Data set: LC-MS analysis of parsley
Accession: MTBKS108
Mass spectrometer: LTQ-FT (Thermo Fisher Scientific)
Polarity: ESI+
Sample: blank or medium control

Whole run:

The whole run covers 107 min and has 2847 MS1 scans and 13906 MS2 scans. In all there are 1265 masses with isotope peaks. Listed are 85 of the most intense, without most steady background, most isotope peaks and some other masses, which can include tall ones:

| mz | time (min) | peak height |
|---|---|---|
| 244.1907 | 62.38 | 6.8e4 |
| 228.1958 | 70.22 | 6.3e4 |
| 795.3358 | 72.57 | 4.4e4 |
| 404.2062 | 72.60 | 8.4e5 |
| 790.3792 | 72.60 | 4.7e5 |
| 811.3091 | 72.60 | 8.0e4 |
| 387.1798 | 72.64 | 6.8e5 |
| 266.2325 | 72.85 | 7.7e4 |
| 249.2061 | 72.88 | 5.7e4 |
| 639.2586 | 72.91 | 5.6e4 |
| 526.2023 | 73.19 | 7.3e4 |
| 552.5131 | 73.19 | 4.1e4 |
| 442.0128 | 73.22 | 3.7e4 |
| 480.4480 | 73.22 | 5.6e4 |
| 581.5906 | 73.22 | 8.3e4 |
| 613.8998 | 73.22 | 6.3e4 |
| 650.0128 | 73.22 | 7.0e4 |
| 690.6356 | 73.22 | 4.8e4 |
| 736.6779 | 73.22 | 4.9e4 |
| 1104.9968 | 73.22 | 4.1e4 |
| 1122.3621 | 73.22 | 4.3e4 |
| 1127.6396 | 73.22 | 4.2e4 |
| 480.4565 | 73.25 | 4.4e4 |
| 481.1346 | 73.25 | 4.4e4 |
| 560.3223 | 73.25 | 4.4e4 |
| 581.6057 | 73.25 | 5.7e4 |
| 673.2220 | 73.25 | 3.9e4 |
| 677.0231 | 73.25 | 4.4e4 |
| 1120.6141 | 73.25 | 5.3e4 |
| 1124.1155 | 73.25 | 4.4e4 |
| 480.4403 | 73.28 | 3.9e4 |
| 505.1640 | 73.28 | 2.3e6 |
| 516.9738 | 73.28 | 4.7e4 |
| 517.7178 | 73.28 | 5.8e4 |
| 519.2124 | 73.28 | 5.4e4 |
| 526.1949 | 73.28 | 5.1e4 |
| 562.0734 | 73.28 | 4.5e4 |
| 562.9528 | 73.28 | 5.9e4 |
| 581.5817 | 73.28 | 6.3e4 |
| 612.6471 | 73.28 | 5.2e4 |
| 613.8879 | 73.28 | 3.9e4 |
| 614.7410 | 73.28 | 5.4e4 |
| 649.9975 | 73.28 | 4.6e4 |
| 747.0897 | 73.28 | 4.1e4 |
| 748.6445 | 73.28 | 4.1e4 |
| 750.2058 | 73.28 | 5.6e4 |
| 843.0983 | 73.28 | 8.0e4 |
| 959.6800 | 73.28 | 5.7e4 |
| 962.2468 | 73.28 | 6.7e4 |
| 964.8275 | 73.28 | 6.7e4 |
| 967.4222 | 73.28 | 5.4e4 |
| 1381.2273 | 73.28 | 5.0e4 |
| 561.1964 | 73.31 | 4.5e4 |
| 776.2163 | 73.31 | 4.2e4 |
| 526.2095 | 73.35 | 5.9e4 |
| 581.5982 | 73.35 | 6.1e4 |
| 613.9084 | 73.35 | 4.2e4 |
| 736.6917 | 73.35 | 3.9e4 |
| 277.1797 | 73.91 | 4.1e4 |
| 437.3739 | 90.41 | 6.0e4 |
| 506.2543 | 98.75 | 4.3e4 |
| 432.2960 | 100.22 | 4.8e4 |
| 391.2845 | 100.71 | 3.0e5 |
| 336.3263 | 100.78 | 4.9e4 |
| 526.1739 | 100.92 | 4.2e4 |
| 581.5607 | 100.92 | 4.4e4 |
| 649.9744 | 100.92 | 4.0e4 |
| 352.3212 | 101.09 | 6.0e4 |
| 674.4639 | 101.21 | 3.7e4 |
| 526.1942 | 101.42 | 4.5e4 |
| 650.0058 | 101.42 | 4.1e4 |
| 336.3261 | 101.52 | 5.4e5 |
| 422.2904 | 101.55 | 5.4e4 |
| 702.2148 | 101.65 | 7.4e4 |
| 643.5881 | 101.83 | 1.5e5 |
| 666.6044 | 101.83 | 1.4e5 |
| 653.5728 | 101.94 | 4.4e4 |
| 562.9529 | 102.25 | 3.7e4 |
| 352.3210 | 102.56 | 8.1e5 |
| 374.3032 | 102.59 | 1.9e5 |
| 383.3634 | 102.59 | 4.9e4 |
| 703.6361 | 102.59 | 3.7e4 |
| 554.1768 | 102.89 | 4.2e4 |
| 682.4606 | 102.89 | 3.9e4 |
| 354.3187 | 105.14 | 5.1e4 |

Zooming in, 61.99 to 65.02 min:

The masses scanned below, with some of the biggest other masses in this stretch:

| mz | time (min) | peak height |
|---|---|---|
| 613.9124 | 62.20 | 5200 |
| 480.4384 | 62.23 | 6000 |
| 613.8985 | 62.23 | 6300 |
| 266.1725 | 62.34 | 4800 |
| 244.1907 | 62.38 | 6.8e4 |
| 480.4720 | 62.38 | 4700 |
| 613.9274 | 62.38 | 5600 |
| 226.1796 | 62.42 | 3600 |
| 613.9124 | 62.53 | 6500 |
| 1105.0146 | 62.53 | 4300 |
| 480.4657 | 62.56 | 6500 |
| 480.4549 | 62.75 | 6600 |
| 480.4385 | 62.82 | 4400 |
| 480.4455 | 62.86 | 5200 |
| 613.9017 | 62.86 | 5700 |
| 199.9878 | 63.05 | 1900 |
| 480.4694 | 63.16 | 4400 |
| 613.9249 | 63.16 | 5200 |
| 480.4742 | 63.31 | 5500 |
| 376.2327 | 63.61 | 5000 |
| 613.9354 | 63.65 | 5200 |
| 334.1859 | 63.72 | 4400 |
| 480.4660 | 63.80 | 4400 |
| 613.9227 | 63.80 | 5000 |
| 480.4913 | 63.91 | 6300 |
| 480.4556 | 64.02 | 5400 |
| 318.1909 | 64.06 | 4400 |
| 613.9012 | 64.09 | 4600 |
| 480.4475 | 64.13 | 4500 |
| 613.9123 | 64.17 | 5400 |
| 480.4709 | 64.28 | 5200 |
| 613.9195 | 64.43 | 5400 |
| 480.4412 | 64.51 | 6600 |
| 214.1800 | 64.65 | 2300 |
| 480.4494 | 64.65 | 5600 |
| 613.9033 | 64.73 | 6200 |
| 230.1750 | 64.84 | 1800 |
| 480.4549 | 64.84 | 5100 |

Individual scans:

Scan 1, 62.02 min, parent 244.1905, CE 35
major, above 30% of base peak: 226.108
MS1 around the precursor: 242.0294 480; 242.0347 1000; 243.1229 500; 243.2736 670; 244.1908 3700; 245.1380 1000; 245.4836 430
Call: Ion formula C13H26NO3+; adduct and structure open. This scan alone may not settle the call. Much of the strong signal is not assigned to this ion.

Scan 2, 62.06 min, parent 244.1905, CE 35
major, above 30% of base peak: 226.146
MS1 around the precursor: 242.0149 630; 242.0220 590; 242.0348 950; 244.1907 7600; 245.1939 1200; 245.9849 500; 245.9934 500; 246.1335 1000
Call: Ion formula C13H26NO3+; adduct and structure open. This scan alone may not settle the call. Much of the strong signal is not assigned to this ion.

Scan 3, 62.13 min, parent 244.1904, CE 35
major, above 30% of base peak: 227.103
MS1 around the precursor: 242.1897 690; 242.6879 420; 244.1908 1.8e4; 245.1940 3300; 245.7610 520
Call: Ion formula C13H26NO3+; adduct and structure open. This scan alone may not settle the call. Much of the strong signal is not assigned to this ion.

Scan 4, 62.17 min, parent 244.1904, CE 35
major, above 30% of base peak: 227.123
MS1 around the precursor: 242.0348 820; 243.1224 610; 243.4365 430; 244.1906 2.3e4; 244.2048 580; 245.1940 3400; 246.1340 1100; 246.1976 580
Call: Tentative composition C13H26NO3+. This scan alone may not settle the call. Much of the strong signal is not assigned to this ion.

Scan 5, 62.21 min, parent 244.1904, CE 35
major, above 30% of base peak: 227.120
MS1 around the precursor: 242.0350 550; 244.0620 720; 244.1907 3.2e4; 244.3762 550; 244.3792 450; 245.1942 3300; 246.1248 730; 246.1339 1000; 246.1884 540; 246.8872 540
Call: Tentative composition C13H26NO3+. This scan alone may not settle the call. Much of the strong signal is not assigned to this ion.

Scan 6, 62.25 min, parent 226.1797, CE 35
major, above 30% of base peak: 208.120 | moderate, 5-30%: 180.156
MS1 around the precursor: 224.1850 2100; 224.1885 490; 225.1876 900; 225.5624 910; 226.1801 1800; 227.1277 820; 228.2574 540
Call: Tentative composition C13H24NO2+. Another ion of the same compound would help confirm this. Much of the strong signal is not assigned to this ion.

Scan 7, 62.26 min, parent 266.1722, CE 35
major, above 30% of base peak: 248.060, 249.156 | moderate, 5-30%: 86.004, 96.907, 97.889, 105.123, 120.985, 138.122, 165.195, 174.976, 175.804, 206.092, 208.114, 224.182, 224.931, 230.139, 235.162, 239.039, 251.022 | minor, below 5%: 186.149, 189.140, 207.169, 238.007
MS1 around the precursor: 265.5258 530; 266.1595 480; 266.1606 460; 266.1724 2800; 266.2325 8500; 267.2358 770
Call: Tentative composition C13H25NNaO3+. Another ion of the same compound would help confirm this. Much of the strong signal is not assigned to this ion. The spectrum may be mixed.

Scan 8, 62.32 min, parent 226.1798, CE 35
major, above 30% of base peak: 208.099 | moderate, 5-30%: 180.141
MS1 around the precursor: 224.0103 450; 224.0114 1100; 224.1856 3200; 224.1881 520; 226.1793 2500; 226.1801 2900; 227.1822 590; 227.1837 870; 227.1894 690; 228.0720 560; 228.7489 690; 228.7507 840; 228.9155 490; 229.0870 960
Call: Tentative composition C13H24NO2+. Another ion of the same compound would help confirm this. Much of the strong signal is not assigned to this ion.

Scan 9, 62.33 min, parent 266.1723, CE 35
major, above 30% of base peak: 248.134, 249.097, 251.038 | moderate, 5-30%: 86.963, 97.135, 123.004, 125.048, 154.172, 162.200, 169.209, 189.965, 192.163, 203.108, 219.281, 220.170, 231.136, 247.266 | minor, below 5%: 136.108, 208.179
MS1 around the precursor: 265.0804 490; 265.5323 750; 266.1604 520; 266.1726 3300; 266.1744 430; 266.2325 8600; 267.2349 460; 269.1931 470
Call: Tentative composition C13H25NNaO3+. Another ion of the same compound would help confirm this. Much of the strong signal is not assigned to this ion. The spectrum may be mixed.

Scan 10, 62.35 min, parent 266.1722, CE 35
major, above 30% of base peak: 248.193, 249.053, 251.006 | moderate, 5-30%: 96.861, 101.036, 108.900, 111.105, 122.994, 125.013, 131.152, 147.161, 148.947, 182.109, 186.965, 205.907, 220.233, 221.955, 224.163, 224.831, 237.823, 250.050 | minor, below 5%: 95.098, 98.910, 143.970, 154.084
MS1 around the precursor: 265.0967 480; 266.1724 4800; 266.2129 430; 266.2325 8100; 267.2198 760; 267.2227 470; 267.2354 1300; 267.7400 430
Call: Tentative composition C13H25NNaO3+. Another ion of the same compound would help confirm this. Much of the strong signal is not assigned to this ion. The spectrum may be mixed.

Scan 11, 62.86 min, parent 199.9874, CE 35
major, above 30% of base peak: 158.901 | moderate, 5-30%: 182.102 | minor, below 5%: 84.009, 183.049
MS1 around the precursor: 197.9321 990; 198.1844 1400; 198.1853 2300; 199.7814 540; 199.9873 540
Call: Likely inorganic or metal-containing ion.

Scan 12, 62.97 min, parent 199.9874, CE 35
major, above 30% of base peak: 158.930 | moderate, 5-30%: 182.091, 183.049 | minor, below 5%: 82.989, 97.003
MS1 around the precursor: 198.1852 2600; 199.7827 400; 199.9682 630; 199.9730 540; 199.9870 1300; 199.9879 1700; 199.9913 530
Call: Likely inorganic or metal-containing ion. This scan alone may not settle the call. The spectrum may be mixed.

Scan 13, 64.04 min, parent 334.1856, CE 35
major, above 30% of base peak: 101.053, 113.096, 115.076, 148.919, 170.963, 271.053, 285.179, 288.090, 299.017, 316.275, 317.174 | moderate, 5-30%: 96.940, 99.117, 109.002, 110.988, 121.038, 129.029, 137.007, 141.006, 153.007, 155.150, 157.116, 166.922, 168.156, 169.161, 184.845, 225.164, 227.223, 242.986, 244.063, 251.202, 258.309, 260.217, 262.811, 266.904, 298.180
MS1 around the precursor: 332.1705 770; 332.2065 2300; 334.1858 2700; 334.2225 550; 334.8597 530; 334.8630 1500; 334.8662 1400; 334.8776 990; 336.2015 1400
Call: No annotation. The spectrum may be mixed.

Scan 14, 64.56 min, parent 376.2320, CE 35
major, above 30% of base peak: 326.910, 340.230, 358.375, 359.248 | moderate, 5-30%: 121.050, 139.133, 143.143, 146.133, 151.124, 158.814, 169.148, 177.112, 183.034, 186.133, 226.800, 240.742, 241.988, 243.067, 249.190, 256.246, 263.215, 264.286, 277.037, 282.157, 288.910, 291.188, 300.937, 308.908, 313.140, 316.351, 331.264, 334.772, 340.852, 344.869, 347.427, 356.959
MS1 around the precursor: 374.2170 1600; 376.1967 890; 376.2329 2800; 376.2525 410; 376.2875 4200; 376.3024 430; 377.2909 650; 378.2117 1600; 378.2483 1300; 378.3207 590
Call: Unassigned. The spectrum may be mixed.

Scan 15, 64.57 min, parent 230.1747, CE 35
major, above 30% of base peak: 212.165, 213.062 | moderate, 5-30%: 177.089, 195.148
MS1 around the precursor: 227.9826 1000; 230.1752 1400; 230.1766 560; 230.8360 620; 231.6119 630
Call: Tentative composition C12H24NO3+. Much of the strong signal is not assigned to this ion.

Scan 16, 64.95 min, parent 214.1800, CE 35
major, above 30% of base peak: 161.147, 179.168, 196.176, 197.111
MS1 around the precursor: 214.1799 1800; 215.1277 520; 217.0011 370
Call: Tentative composition C12H24NO2+. Much of the strong signal is not assigned to this ion.

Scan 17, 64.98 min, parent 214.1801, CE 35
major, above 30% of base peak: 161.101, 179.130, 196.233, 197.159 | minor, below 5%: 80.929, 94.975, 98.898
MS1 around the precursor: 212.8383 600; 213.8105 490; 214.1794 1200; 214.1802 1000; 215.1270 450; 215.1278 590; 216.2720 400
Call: Tentative composition C12H24NO2+. This scan alone may not settle the call. Much of the strong signal is not assigned to this ion. The spectrum may be mixed.

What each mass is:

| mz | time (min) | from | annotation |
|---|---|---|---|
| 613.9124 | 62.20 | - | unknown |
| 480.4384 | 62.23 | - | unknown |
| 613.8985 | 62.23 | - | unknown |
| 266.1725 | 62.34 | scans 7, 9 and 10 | tentatively C13H25NNaO3+ (the spectrum may be mixed) |
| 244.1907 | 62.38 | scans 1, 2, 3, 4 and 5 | probably C13H26NO3+ (the spectrum may be mixed) |
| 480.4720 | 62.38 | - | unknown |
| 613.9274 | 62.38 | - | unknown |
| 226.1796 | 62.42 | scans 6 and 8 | tentatively C13H24NO2+ (the spectrum may be mixed) |
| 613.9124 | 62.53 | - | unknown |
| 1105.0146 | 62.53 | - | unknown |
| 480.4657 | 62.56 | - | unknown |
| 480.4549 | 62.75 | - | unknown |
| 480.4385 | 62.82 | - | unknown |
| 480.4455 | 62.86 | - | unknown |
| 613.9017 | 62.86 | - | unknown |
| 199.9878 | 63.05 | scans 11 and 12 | probably an inorganic or metal-containing ion |
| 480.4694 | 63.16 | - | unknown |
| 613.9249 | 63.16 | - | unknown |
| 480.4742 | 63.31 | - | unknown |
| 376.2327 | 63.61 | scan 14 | unknown |
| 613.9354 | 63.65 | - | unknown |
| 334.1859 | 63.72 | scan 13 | unknown |
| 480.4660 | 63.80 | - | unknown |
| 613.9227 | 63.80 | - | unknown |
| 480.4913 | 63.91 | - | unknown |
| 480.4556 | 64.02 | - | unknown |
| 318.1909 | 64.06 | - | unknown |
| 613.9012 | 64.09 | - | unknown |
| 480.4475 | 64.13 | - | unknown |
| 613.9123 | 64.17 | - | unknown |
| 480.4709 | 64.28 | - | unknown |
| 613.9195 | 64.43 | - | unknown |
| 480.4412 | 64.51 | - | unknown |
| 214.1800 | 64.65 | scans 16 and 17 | tentatively C12H24NO2+ (the spectrum may be mixed) |
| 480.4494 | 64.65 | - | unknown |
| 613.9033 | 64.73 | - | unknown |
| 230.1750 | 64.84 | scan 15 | tentatively C12H24NO3+ (the spectrum may be mixed) |
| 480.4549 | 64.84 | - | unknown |